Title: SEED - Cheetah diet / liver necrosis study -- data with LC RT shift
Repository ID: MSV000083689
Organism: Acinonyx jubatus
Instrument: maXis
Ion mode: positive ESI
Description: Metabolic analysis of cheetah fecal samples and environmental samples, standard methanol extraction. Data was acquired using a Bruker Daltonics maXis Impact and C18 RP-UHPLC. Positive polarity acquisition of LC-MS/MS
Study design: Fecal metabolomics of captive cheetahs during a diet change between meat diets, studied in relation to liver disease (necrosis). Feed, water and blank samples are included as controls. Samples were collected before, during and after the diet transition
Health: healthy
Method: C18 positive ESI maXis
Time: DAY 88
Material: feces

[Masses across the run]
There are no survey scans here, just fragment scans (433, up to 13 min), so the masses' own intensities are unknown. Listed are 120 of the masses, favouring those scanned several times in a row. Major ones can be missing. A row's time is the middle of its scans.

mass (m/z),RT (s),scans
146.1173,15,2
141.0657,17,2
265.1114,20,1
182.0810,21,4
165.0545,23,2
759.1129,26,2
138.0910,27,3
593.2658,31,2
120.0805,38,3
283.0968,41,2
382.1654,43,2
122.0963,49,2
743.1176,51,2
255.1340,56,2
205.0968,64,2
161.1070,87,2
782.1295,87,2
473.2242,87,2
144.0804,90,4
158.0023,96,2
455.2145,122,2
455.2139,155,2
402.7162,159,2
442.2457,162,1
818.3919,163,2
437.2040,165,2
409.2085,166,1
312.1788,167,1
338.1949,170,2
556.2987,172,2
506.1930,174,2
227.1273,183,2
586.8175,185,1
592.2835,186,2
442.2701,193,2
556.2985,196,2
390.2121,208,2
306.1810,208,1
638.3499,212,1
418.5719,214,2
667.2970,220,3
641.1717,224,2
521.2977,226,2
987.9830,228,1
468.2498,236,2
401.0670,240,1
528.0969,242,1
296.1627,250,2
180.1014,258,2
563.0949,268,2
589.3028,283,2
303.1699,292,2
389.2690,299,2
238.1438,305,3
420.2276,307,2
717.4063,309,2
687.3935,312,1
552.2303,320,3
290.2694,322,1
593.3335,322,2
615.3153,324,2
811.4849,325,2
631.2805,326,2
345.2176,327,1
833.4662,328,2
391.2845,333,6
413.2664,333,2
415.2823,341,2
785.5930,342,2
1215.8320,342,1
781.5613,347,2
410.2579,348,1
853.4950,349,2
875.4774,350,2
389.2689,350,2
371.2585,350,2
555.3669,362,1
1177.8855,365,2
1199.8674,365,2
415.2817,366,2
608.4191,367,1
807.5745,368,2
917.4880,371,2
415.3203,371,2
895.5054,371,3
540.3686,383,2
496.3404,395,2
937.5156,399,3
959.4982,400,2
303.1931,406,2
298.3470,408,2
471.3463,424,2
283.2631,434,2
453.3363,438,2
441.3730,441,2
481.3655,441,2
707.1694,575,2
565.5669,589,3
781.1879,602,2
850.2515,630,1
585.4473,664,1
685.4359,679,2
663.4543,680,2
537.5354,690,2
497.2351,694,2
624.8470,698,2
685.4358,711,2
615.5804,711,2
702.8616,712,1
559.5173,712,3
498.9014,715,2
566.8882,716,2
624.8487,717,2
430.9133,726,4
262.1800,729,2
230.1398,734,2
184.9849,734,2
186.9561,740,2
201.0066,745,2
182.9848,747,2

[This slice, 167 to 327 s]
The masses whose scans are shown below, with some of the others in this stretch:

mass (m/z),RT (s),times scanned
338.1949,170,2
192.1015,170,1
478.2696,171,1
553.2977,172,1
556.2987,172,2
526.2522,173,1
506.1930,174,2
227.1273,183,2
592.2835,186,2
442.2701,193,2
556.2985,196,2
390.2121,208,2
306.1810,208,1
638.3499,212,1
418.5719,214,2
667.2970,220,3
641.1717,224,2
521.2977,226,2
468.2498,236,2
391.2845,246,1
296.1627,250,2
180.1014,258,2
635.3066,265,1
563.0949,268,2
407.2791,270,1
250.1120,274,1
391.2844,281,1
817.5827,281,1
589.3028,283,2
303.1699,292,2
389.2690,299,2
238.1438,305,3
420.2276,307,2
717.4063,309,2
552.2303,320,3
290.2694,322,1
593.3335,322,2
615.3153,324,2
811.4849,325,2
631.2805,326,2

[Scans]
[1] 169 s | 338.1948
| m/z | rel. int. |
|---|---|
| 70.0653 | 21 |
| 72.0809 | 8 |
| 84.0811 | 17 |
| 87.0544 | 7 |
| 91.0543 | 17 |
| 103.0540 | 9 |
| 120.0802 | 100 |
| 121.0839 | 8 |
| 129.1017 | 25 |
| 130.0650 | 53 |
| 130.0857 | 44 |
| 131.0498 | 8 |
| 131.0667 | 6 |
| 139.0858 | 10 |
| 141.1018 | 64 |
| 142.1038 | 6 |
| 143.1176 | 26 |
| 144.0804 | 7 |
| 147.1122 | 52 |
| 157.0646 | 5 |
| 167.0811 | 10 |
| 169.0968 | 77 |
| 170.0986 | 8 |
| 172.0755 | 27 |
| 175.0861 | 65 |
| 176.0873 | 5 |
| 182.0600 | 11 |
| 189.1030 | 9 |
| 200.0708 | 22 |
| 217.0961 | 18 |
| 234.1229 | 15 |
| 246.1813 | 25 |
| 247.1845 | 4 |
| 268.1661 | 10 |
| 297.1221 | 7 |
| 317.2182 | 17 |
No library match. Candidate ion formulas, none certain: C14H24N7O3+, score 0.12. Low-mass fragments fit 147.1122 C6H15N2O2+, 144.0804 C10H10N+, 143.1176 C7H15N2O+, 141.1018 C7H13N2O+, 130.0857 C6H12NO2+, 130.0650 C9H8N+, 129.1017 C6H13N2O+, 120.0802 C8H10N+, 103.0540 C8H7+, 91.0543 C7H7+, 84.0811 C5H10N+, 72.0809 C4H10N+, 70.0653 C4H8N+. Possible markers: 130.0650 (indole methylene), 120.0802 (phenylalanine immonium), 91.0543 (benzyl or tropylium).

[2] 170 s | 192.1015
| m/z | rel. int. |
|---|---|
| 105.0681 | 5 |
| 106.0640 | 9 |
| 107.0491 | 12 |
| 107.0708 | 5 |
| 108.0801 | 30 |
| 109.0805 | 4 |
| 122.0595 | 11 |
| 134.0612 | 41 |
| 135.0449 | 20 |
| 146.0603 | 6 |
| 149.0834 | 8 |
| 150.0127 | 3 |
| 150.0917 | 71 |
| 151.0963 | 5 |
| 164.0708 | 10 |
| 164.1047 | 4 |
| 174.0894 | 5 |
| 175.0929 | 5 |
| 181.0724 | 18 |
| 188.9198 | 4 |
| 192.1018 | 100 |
Composition C11H14NO2+; not identified further. A better scan would help confirm this.
Peak formulas, by exact mass:
  106.0640 C7H8N+
  107.0491 C7H7O+
  108.0801 C7H10N+
  122.0595 C7H8NO+
  146.0603 C9H8NO+
  149.0834 C9H11NO+•
  150.0917 C9H12NO+
  164.0708 C9H10NO2+
  192.1018 C11H14NO2+ (precursor)

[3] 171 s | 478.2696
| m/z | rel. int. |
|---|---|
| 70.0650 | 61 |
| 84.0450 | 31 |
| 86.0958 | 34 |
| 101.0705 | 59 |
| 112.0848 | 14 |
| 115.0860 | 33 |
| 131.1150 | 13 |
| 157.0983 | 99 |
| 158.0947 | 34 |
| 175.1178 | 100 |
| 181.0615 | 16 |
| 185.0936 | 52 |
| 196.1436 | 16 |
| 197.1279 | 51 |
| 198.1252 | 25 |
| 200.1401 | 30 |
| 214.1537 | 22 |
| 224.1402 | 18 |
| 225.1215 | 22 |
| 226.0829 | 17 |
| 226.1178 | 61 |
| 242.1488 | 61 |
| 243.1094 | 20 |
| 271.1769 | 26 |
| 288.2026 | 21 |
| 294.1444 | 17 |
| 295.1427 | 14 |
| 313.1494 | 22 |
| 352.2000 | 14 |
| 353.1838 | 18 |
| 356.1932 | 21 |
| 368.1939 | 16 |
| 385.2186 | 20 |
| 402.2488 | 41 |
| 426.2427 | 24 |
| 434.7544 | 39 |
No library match. No formula scored well. Low-mass fragments fit 115.0860 C5H11N2O+, 101.0705 C4H9N2O+, 86.0958 C5H12N+, 70.0650 C4H8N+. Possible markers: 86.0958 (leucine or isoleucine immonium), 70.0650 (proline immonium).

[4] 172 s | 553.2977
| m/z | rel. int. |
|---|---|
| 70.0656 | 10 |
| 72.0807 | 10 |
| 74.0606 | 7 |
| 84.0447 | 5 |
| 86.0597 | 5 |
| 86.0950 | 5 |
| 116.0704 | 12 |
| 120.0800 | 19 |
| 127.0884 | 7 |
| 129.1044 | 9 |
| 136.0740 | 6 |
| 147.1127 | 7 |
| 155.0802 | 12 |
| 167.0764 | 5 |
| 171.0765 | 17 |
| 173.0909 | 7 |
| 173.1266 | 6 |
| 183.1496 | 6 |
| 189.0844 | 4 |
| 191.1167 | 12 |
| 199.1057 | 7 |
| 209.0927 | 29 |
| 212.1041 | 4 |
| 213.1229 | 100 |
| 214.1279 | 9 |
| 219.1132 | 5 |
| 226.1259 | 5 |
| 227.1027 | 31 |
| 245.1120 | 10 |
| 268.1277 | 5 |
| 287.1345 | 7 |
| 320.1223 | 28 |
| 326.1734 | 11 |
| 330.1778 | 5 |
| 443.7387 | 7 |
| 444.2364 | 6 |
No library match. No formula scored well. Low-mass fragments fit 171.0765 C7H11N2O3+, 147.1127 C6H15N2O2+, 120.0800 C8H10N+, 116.0704 C5H10NO2+, 86.0597 C4H8NO+, 72.0807 C4H10N+, 70.0656 C4H8N+. Possible markers: 120.0800 (phenylalanine immonium).

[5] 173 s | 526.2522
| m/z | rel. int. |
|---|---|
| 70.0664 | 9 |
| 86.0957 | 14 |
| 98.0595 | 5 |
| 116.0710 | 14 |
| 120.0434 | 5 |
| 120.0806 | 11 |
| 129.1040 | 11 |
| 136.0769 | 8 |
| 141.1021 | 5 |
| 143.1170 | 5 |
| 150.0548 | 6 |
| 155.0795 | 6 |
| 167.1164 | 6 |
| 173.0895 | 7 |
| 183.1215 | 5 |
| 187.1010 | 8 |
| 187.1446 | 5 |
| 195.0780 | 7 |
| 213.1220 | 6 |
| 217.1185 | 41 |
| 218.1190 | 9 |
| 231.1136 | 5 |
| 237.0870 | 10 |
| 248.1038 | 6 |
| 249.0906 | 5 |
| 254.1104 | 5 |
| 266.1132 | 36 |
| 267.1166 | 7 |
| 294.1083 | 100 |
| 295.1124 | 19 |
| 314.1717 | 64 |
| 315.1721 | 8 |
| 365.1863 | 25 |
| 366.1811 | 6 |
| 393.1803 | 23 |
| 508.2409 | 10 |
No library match. No formula scored well. Mass differences fit H2O to 508.2409. Low-mass fragments fit 141.1021 C7H13N2O+, 120.0806 C8H10N+, 116.0710 C5H10NO2+, 86.0957 C5H12N+.

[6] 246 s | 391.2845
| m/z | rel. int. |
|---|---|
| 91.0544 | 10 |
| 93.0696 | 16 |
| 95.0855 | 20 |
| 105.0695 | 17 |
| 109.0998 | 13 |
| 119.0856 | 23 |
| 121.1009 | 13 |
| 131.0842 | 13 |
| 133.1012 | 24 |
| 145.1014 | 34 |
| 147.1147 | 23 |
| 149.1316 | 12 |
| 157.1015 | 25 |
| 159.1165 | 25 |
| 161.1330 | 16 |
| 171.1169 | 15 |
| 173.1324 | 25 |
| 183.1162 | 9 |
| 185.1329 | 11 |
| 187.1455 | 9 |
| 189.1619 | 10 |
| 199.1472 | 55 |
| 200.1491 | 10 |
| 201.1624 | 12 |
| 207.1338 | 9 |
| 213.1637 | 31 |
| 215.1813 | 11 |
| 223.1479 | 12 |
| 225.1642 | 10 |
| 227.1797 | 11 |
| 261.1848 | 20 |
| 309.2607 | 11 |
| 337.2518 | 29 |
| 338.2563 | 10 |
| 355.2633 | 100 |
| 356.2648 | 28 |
Ion C24H39O4+, likely [M+H]+ of C24H38O4; structure open. Class: Steroids and steroid derivatives.
Ranked candidates:
  CC(CCC(=O)O)C1CCC2C3CC(=O)C4CC(O)CCC4(C)C3CCC12C as [M+H]+: 16%
  3beta,7beta-Dihydroxychol-5-en-24-oic Acid, CC(CCC(=O)O)C1CCC2C3C(O)C=C4CC(O)CCC4(C)C3CCC12C as [M+H]+: 6%
  Muricholic acid, CC(CCC(=O)O)C1CCC2C3C(O)C(O)C4CC(O)CCC4(C)C3CCC12C as [M+H-H2O]+: 4%
  12alpha-hydroxy-3-oxo-5beta-cholan-24-oate, CC(CCC(=O)O)C1CCC2C3CCC4CC(=O)CCC4(C)C3CC(O)C12C as [M+H]+: 4%
  other: 70%
Peak formulas, by exact mass:
  91.0544 C7H7+
  93.0696 C7H9+
  95.0855 C7H11+
  105.0695 C8H9+
  119.0856 C9H11+
  121.1009 C9H13+
  133.1012 C10H13+
  145.1014 C11H13+
  149.1316 C11H17+
  157.1015 C12H13+
  159.1165 C12H15+
  161.1330 C12H17+
  171.1169 C13H15+
  173.1324 C13H17+
  183.1162 C14H15+
  185.1329 C14H17+
  199.1472 C15H19+
  201.1624 C15H21+
  213.1637 C16H21+
  227.1797 C17H23+
  261.1848 C17H25O2+
  337.2518 C24H33O+
  355.2633 C24H35O2+

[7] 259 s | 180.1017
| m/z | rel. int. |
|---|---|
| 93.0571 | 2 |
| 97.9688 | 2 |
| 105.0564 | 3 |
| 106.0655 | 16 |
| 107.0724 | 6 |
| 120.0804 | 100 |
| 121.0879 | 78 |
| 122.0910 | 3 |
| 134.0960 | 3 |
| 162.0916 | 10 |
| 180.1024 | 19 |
Ion C10H14NO2+, likely [M+H]+ of C10H13NO2; structure open. Class: Pyridines and derivatives.
Peak formulas, by exact mass:
  106.0655 C7H8N+
  120.0804 C8H10N+
  121.0879 C8H11N+•
  162.0916 C10H12NO+
  180.1024 C10H14NO2+ (precursor)

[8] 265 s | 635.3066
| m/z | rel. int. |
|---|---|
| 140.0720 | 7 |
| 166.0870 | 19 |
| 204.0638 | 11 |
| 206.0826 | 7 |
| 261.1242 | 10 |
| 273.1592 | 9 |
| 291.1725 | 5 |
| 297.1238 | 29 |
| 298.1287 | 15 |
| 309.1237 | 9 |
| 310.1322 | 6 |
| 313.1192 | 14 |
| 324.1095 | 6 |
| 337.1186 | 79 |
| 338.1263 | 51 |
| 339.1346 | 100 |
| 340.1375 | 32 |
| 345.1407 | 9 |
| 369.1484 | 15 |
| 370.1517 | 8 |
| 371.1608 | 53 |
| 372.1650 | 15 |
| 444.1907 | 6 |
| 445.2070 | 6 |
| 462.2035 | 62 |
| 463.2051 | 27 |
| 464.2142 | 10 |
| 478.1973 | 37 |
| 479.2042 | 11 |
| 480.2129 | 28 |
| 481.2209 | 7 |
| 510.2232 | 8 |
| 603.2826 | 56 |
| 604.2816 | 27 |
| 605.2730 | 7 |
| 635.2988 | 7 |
Ion C34H43N4O8+, likely [M+H]+ of C34H42N4O8; structure open. Class: Tetrapyrroles and derivatives.
Ranked candidates for C34H42N4O8 [M+H]+:
  CCC1=C(C)C(Cc2[nH]c(C3c4[nH]c(CC5NC(=O)C(C)=C5CCO)c(C)c4C(=O)C3C(=O)OC)c(CCC(=O)O)c2C)NC1=O (in silico): 21%
  other: 79%
Peak formulas, by exact mass:
  204.0638 C9H8N4O2+•
  273.1592 C16H21N2O2+
  297.1238 C17H17N2O3+
  298.1287 C14H20NO6+
  309.1237 C18H17N2O3+
  310.1322 C21H16N3+
  313.1192 C20H15N3O+•
  337.1186 C19H17N2O4+
  338.1263 C19H18N2O4+•
  339.1346 C19H19N2O4+
  345.1407 C13H21N4O7+
  369.1484 C25H21O3+
  371.1608 C20H23N2O5+
  444.1907 C26H26N3O4+
  445.2070 C22H29N4O6+
  462.2035 C28H30O6+•
  478.1973 C26H28N3O6+
  480.2129 C26H30N3O6+
  481.2209 C28H33O7+
  510.2232 C27H32N3O7+
  603.2826 C33H39N4O7+
  635.2988 C34H43N4O8+ (precursor)

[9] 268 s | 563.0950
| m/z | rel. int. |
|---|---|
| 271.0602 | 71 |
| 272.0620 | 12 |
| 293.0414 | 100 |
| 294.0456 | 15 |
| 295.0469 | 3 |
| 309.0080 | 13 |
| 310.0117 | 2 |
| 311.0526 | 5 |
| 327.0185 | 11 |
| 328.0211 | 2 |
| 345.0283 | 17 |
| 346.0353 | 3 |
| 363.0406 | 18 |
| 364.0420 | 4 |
Composition C30H20NaO10+; not identified further. Class: Isoflavonoids.
Peak formulas, by exact mass:
  271.0602 C15H11O5+
  293.0414 C15H10NaO5+
  311.0526 C15H12NaO6+

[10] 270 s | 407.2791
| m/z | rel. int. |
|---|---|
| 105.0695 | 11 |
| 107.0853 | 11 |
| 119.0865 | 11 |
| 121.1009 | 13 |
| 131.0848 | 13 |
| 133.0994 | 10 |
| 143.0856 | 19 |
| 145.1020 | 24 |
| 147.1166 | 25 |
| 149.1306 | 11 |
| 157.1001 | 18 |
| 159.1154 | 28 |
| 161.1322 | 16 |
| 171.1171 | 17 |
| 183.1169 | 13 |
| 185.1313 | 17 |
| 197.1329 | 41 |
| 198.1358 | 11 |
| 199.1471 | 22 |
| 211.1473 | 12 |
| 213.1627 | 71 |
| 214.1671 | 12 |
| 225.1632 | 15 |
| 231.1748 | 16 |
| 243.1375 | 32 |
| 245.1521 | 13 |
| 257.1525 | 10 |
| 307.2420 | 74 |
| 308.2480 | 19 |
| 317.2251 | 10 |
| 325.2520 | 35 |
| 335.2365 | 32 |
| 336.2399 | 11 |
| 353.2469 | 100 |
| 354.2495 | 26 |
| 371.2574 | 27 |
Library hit: 3-alpha-7-beta-12-keto; C24H38O5; [M+H]+; CC(CCC(=O)O)C1CCC2C3C(O)CC4CC(O)CCC4(C)C3CC(=O)C12C.
Peak formulas, by exact mass:
  105.0695 C8H9+
  107.0853 C8H11+
  121.1009 C9H13+
  131.0848 C10H11+
  143.0856 C11H11+
  147.1166 C11H15+
  157.1001 C12H13+
  161.1322 C12H17+
  171.1171 C13H15+
  183.1169 C14H15+
  185.1313 C14H17+
  197.1329 C15H17+
  199.1471 C15H19+
  211.1473 C16H19+
  213.1627 C16H21+
  231.1748 C16H23O+
  307.2420 C23H31+
  317.2251 C24H29+
  325.2520 C23H33O+
  335.2365 C24H31O+
  353.2469 C24H33O2+
  371.2574 C24H35O3+

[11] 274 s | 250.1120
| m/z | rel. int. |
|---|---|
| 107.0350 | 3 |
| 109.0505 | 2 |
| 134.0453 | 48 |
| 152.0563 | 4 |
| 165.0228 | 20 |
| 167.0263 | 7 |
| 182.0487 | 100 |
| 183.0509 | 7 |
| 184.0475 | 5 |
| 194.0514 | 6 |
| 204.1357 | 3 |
Ion C11H16N5S+, likely [M+H]+ of C11H15N5S; structure open. Class: Imidazopyrimidines.
Ranked candidates for C11H15N5S [M+H]+:
  N-(3-methylbut-2-enyl)-2-methylsulfanyl-7H-purin-6-amine, CSc1nc(NCC=C(C)C)c2[nH]cnc2n1: 34%
  other: 66%
Peak formulas, by exact mass:
  134.0453 C5H4N5+
  165.0228 C6H5N4S+
  182.0487 C6H8N5S+

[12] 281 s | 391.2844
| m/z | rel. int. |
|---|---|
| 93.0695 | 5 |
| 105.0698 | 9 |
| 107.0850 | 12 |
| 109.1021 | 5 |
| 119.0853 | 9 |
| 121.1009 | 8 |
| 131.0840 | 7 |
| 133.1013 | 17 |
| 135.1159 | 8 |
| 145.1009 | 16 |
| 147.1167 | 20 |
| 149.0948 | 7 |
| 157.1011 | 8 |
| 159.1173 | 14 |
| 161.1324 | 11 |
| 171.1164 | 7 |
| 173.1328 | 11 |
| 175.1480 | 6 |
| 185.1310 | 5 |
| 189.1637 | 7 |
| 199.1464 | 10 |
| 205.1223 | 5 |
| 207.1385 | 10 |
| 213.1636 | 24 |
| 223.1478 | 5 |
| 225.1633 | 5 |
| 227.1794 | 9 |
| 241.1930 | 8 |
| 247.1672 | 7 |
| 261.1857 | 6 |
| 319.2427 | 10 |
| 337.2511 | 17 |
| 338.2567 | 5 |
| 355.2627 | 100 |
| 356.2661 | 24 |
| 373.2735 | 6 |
cholic acid, C24H40O5, [M+H-H2O]+, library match (level 2). SMILES C(CC(=O)O)C(C)C1CCC2C3C(O)CC4CC(O)CCC4(C)C3CC(O)C12C. (Lipids and lipid-like molecules > Steroids and steroid derivatives).
Peak formulas, by exact mass:
  105.0698 C8H9+
  107.0850 C8H11+
  119.0853 C9H11+
  121.1009 C9H13+
  133.1013 C10H13+
  135.1159 C10H15+
  145.1009 C11H13+
  147.1167 C11H15+
  149.0948 C10H13O+
  157.1011 C12H13+
  159.1173 C12H15+
  161.1324 C12H17+
  171.1164 C13H15+
  173.1328 C13H17+
  175.1480 C13H19+
  189.1637 C14H21+
  205.1223 C13H17O2+
  207.1385 C13H19O2+
  213.1636 C16H21+
  227.1794 C17H23+
  319.2427 C24H31+
  337.2511 C24H33O+
  355.2627 C24H35O2+
  373.2735 C24H37O3+

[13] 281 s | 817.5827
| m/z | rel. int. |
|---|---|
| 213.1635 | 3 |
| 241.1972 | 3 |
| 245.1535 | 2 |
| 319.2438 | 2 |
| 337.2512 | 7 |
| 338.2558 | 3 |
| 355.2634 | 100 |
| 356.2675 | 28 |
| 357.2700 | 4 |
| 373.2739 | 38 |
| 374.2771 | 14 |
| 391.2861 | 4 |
Appears at about the same time as scan 12, and together they fit one molecule, C24H40O5, as [M+H-H2O]+ there and [2M+H]+ here. That would make the ion C48H81O10+.
Peak formulas, by exact mass:
  337.2512 C24H33O+
  355.2634 C24H35O2+
  373.2739 C24H37O3+

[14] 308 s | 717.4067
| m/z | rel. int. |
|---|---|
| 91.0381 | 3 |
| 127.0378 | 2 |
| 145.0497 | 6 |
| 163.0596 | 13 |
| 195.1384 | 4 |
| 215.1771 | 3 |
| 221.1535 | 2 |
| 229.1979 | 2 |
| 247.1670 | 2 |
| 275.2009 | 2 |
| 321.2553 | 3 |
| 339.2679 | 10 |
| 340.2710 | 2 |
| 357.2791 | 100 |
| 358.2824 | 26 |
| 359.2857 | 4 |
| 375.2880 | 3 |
Composition C36H61O14+; not identified further.
Peak formulas, by exact mass:
  145.0497 C6H9O4+
  163.0596 C6H11O5+
  195.1384 C12H19O2+
  339.2679 C24H35O+
  357.2791 C24H37O2+

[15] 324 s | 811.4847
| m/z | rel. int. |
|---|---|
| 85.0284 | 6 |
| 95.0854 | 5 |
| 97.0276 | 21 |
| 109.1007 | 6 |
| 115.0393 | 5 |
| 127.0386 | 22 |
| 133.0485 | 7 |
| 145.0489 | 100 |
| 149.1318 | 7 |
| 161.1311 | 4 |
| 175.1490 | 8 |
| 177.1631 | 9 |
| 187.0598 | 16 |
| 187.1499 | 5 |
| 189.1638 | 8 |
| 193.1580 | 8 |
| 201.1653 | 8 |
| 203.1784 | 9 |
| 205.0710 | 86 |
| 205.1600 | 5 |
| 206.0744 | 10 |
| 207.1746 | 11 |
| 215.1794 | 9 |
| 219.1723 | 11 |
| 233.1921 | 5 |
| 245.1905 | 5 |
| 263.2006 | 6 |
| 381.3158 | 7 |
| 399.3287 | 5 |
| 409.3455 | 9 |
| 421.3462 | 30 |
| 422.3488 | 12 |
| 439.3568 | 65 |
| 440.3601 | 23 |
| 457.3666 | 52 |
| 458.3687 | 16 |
Ion C43H71O14+, likely [M+H]+ of C43H70O14; structure open. Class: Prenol lipids.
Peak formulas, by exact mass:
  85.0284 C4H5O2+
  95.0854 C7H11+
  97.0276 C5H5O2+
  109.1007 C8H13+
  115.0393 C5H7O3+
  127.0386 C6H7O3+
  133.0485 C5H9O4+
  145.0489 C6H9O4+
  149.1318 C11H17+
  177.1631 C13H21+
  187.0598 C8H11O5+
  189.1638 C14H21+
  193.1580 C13H21O+
  203.1784 C15H23+
  205.0710 C8H13O6+
  207.1746 C14H23O+
  215.1794 C16H23+
  245.1905 C17H25O+
  263.2006 C17H27O2+
  381.3158 C27H41O+
  409.3455 C29H45O+
  421.3462 C30H45O+
  439.3568 C30H47O2+
  457.3666 C30H49O3+

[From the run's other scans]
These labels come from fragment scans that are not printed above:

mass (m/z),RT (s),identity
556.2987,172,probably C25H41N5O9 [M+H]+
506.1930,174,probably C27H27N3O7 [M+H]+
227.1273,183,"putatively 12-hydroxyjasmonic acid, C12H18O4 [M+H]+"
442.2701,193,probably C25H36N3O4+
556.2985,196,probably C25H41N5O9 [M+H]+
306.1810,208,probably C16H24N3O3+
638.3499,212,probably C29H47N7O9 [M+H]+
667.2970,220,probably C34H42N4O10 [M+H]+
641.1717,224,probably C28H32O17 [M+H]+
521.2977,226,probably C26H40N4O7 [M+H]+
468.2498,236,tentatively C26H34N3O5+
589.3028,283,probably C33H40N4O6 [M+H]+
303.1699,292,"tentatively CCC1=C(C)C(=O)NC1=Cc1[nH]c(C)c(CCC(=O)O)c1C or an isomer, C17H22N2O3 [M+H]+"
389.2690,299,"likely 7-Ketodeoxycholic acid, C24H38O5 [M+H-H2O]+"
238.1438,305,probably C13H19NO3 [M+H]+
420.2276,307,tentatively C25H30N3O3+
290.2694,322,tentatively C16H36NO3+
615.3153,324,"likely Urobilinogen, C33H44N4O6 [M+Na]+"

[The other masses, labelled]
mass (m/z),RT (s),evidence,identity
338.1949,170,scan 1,unknown
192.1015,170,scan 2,probably C11H14NO2+
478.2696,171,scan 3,unknown
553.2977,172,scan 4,unknown
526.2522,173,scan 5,unknown
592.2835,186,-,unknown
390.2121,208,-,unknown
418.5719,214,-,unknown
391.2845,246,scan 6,probably C24H38O4 [M+H]+
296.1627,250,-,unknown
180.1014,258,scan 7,probably C10H13NO2 [M+H]+
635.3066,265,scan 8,probably C34H42N4O8 [M+H]+
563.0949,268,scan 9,C30H20NaO10+
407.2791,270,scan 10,"putatively 3-alpha-7-beta-12-keto, C24H38O5 [M+H]+"
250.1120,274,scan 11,probably C11H15N5S [M+H]+
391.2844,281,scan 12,"putatively cholic acid, C24H40O5 [M+H-H2O]+"
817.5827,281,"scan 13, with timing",probably [2M+H]+ of the molecule that gives 391.2844 (putatively cholic acid)
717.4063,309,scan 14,C36H61O14+
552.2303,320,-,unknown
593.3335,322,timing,probably [M+H]+ of the molecule that gives 615.3153 (likely Urobilinogen)
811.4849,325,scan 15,probably C43H70O14 [M+H]+
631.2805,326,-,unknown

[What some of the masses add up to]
- At 281 s, 2 masses probably come from one molecule, putatively cholic acid (C24H40O5): 391.2844 [M+H-H2O]+ and 817.5827 [2M+H]+.
- At 324 s, 2 masses probably come from one molecule, likely Urobilinogen (C33H44N4O6): 615.3153 [M+Na]+ and 593.3335 [M+H]+.